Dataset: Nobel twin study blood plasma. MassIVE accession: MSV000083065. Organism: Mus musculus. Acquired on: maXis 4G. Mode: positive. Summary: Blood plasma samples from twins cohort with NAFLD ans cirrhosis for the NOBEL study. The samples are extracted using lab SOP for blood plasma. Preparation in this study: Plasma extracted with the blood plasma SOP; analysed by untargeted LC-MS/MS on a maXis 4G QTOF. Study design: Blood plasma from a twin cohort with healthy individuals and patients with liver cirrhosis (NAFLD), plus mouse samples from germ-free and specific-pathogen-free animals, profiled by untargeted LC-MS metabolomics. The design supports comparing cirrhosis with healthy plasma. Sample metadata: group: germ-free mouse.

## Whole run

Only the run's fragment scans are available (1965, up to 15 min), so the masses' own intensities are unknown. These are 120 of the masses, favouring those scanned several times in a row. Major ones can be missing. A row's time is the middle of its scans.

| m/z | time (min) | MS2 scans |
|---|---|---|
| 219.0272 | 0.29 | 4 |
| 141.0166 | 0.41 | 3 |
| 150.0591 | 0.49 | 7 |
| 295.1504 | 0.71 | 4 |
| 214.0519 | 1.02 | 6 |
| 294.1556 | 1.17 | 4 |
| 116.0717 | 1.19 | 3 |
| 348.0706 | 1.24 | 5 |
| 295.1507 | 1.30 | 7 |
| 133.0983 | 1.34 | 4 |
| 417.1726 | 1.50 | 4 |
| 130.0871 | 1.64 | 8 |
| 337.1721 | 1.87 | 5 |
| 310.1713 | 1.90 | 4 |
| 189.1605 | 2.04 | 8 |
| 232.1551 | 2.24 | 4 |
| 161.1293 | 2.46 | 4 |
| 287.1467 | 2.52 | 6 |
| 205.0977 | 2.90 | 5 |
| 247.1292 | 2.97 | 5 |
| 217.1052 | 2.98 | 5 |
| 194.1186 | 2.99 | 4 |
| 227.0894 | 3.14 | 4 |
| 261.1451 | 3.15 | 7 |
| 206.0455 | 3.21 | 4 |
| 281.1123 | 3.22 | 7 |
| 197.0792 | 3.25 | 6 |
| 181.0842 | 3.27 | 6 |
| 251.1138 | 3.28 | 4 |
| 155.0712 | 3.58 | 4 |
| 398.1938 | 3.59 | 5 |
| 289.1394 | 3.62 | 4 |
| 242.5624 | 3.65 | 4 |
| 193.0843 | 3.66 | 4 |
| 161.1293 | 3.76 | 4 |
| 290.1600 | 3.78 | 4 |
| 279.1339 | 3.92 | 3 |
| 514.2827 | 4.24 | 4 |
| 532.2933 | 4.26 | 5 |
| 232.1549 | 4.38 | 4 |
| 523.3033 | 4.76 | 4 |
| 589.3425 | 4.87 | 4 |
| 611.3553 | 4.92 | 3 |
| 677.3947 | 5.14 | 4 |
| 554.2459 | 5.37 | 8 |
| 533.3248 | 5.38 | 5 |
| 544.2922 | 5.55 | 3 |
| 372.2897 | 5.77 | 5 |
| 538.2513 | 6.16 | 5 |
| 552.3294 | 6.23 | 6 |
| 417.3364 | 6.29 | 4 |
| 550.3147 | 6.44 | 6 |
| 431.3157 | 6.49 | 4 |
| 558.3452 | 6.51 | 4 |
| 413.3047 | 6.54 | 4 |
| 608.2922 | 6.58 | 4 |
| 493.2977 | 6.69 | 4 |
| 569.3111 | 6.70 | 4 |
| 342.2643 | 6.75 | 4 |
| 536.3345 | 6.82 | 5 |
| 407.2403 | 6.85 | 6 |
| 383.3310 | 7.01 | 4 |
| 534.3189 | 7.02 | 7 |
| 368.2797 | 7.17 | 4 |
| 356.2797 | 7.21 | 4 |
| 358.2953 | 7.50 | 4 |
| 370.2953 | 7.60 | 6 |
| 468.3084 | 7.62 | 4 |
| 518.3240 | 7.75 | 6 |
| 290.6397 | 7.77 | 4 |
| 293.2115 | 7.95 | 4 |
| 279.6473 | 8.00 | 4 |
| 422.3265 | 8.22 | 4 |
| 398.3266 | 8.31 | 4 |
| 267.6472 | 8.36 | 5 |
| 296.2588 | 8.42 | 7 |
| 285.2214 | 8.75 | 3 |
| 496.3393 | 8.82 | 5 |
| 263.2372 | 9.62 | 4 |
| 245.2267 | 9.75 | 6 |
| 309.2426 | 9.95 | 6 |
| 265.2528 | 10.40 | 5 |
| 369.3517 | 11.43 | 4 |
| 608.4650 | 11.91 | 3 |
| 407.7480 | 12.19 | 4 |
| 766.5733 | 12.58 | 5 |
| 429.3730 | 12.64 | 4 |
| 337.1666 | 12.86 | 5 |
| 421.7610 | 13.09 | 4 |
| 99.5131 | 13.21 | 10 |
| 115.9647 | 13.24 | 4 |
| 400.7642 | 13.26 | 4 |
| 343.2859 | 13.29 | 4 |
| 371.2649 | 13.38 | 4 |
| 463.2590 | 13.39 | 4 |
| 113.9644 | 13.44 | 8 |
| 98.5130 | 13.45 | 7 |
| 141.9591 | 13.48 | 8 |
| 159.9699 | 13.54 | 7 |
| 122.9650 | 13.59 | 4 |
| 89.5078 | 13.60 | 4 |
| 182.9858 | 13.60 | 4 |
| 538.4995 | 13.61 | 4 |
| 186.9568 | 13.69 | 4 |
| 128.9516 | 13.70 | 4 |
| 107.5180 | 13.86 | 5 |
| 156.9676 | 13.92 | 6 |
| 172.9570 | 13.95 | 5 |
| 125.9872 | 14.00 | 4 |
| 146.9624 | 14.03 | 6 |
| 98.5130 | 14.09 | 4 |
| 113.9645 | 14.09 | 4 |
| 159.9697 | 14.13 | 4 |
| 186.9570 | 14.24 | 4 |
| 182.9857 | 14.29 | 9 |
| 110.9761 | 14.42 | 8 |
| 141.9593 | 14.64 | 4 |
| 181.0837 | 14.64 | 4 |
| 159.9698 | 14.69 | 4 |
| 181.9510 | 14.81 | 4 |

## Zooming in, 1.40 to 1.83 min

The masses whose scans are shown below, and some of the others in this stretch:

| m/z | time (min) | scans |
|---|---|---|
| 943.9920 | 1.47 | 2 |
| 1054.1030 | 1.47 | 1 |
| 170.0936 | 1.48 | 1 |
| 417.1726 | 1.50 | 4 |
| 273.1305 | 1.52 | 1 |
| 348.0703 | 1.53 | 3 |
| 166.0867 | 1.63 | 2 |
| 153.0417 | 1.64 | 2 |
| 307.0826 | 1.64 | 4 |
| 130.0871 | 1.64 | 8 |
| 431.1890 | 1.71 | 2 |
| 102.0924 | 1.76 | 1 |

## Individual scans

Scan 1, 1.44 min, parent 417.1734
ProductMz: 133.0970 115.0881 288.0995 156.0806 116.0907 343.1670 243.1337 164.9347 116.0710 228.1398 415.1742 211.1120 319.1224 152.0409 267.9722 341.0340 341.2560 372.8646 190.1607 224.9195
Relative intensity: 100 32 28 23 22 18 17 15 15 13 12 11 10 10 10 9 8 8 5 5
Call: Small ions: 133.0970 C5H13N2O2+, 116.0710 C5H10NO2+. No confident formula. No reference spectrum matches.

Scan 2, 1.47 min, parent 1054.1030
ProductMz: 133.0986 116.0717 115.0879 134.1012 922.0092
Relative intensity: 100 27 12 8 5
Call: Small ions: 116.0717 C5H10NO2+, 115.0879 C5H11N2O+. No confident formula. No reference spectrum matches.

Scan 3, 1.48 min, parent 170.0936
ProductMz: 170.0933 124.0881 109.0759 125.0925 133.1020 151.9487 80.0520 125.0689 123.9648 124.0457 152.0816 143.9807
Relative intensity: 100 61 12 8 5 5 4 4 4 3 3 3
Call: Mass differences fit CH2O2 to 124.0881. Small ions: 133.1020 C10H13+, 109.0759 C6H9N2+. No confident formula. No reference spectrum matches.

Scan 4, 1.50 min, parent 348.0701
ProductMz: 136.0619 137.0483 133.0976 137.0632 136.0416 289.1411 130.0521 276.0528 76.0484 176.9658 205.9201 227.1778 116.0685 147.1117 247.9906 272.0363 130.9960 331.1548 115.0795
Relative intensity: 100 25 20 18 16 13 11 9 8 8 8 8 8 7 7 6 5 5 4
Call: Ion C10H15N5O7P+, likely [M+H]+ of C10H14N5O7P; structure open. Confidence 0.70.
Possible structures for C10H14N5O7P [M+H]+ (probability): 2'-Adenylic acid, Nc1ncnc2c1ncn2C1OC(CO)C(O)C1OP(=O)(O)O, p=13% | 3'-AMP, Nc1ncnc2c1ncn2C1OC(CO)C(OP(=O)(O)O)C1O, p=6% | adenosine 5'-monophosphate, Nc1ncnc2c1ncn2C1OC(COP(=O)(O)O)C(O)C1O, p=6% | 7-(5-O-phosphono-ribofuranosyl)-7H-purin-2-amine, N=c1nc2ncn(C3OC(COP(=O)(O)O)C(O)C3O)c2c[nH]1, p=4% | other, p=71%

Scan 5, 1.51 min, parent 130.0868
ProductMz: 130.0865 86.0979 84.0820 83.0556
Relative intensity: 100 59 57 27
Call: Ion formula probably C6H12NO2+.

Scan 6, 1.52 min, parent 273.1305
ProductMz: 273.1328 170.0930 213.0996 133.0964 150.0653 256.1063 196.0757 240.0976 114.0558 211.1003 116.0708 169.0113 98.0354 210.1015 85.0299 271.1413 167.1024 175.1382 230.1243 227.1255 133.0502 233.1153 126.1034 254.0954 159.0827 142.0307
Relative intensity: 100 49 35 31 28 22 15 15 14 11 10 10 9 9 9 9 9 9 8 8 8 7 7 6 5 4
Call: Tentatively 7,8-Dihydroneopterin, N=c1nc(O)c2c([nH]1)NCC(C(O)C(O)CO)=N2 (C9H13N5O4, [M+NH4]+). Confidence 0.56.
Possible structures for C9H13N5O4 [M+NH4]+ (probability): 7,8-Dihydroneopterin, N=c1nc(O)c2c([nH]1)NCC(C(O)C(O)CO)=N2, p=56% | other, p=44%
Peaks: 273.1328 C9H17N6O4+ precursor | 256.1063 C9H14N5O4+ loss of NH3 | 240.0976 C8H12N6O3+• | 227.1255 C8H15N6O2+ loss of CH2O2 | 213.0996 C8H13N4O3+ loss of CH4N2O | 170.0930 C7H12N3O2+ | 133.0502 C5H9O4+ | 126.1034 C6H12N3+ | 116.0708 C5H10NO2+ | 114.0558 C5H8NO2+ | 98.0354 C3H4N3O+

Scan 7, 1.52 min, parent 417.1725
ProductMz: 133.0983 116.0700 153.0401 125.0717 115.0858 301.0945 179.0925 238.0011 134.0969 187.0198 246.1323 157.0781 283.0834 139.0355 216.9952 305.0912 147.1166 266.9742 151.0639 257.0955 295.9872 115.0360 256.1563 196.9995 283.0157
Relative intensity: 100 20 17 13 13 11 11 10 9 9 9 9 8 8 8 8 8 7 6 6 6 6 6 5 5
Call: Small ions: 134.0969 C9H12N+, 125.0717 C6H9N2O+. No confident formula. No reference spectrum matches.

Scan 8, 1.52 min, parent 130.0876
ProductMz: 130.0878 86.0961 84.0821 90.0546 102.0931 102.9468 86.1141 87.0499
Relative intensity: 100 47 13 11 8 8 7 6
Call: Mass differences fit CO to 102.0931, CH2O2 to 84.0821. Small ions: 90.0546 C3H8NO2+, 86.0961 C5H12N+. Commonly read as 86.0961 (leucine or isoleucine immonium), though other structures fit. No confident formula. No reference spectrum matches.

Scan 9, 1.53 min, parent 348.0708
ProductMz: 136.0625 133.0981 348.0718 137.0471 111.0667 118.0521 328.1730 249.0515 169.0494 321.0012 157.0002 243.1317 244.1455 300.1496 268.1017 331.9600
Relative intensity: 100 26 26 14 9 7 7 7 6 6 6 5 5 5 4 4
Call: Ion formula probably C10H15N5O7P+. Confidence 0.55.
Peaks: 348.0718 C10H15N5O7P+ precursor | 137.0471 C5H5N4O+ | 136.0625 C5H6N5+ | 111.0667 C4H7N4+

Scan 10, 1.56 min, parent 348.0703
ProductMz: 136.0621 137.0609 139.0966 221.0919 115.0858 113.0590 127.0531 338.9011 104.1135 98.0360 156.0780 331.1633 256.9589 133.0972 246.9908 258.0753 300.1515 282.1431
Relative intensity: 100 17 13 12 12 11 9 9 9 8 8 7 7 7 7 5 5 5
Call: Ion C10H15N5O7P+, likely [M+H]+ of C10H14N5O7P; structure open. Confidence 0.70.
Possible structures for C10H14N5O7P [M+H]+ (probability): 2'-Adenylic acid, Nc1ncnc2c1ncn2C1OC(CO)C(O)C1OP(=O)(O)O, p=11% | 3'-AMP, Nc1ncnc2c1ncn2C1OC(CO)C(OP(=O)(O)O)C1O, p=4% | adenosine 5'-monophosphate, Nc1ncnc2c1ncn2C1OC(COP(=O)(O)O)C(O)C1O, p=4% | other, p=81%
Peaks: 258.0753 C8H13N5O3P+ loss of C2H2O4 | 221.0919 C9H11N5O2+• | 156.0780 C6H10N3O2+

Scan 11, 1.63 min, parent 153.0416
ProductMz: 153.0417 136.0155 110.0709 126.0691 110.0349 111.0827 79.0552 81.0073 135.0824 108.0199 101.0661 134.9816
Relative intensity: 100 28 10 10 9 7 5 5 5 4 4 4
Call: Ion formula probably C5H5N4O2+. A better scan would help confirm this.

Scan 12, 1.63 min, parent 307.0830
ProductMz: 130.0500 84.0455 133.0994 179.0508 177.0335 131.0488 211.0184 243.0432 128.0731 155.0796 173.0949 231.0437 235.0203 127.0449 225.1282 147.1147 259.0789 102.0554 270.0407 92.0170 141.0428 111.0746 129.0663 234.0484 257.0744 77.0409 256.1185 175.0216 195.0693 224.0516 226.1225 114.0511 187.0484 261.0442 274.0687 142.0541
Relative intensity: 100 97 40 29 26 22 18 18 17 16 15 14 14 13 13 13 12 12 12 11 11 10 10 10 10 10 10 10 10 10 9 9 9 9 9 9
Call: Small ions: 129.0663 C5H9N2O2+, 102.0554 C4H8NO2+, 84.0455 C4H6NO+. Commonly read as 84.0455 (glutamate or glutamine fragment), though other structures fit. No confident formula. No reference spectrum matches.

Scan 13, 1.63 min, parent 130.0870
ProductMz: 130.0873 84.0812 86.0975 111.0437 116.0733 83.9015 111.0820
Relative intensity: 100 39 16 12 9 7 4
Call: Ion formula probably C6H12NO2+. A better scan would help confirm this. Confidence 0.83.
Peaks: 130.0873 C6H12NO2+ precursor | 86.0975 C5H12N+ loss of CO2 | 84.0812 C5H10N+ loss of CH2O2

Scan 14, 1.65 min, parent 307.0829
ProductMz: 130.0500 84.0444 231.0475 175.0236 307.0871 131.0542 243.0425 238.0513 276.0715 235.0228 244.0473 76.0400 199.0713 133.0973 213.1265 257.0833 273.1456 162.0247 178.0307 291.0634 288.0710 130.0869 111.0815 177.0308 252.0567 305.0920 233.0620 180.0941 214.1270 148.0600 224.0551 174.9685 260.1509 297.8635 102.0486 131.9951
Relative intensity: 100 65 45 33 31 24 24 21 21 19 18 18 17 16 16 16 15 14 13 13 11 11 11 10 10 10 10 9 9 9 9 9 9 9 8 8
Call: Small ions: 130.0869 C6H12NO2+, 111.0815 C7H11O+, 84.0444 C4H6NO+, 76.0400 C2H6NO2+. Commonly read as 84.0444 (glutamate or glutamine fragment), though other structures fit. No confident formula. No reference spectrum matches.

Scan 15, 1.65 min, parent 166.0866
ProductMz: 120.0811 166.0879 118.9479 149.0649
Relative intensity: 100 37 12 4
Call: [M+H]+ of C9H11NO2, probably Phenylalanine, NC(Cc1ccccc1)C(=O)O. Confidence 0.85. Class: Carboxylic acids and derivatives. A better scan would help confirm this.
Possible structures for C9H11NO2 [M+H]+ (probability): Phenylalanine, NC(Cc1ccccc1)C(=O)O, p=85% | other, p=15%
Peaks: 166.0879 C9H12NO2+ precursor | 120.0811 C8H10N+ phenylalanine immonium

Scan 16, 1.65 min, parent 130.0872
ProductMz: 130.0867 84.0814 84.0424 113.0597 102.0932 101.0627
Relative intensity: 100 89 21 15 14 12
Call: Mass differences fit CO to 102.0932, CH2O2 to 84.0814. Small ions: 84.0814 C5H10N+. Commonly read as 84.0814 (lysine or pipecolate immonium), though other structures fit. No confident formula. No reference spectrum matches.

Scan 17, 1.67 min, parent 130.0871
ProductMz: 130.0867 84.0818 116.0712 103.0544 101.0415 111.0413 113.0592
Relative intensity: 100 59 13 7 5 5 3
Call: Mass differences fit CH2O2 to 84.0818. Small ions: 116.0712 C5H10NO2+, 84.0818 C5H10N+. Commonly read as 84.0818 (lysine or pipecolate immonium), though other structures fit. No confident formula. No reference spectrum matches.

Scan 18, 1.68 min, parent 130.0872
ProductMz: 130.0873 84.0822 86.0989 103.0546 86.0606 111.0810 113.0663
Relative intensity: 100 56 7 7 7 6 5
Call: Mass differences fit CO2 to 86.0989, CH2O2 to 84.0822. Small ions: 86.0606 C4H8NO+. No confident formula. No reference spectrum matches.

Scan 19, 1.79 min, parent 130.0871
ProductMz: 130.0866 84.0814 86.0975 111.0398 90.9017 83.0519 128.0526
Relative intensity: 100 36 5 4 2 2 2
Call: Mass differences fit CO2 to 86.0975, CH2O2 to 84.0814. Small ions: 86.0975 C5H12N+, 84.0814 C5H10N+. Commonly read as 86.0975 (leucine or isoleucine immonium), 84.0814 (lysine or pipecolate immonium), though other structures fit. No confident formula. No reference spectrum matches.

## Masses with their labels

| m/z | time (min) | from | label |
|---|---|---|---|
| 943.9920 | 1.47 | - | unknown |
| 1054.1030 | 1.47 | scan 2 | unknown |
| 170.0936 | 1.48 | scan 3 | unknown |
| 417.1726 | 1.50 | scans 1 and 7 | unknown |
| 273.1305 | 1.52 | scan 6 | tentatively 7,8-Dihydroneopterin, C9H13N5O4 [M+NH4]+ |
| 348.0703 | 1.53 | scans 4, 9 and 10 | probably C10H14N5O7P [M+H]+ |
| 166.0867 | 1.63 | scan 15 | likely Phenylalanine, C9H11NO2 [M+H]+ |
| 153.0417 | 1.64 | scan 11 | tentatively C5H5N4O2+ |
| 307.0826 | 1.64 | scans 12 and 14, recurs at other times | unknown (perhaps background, or a peak's tail) |
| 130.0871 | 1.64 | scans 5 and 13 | tentatively C6H12NO2+ |
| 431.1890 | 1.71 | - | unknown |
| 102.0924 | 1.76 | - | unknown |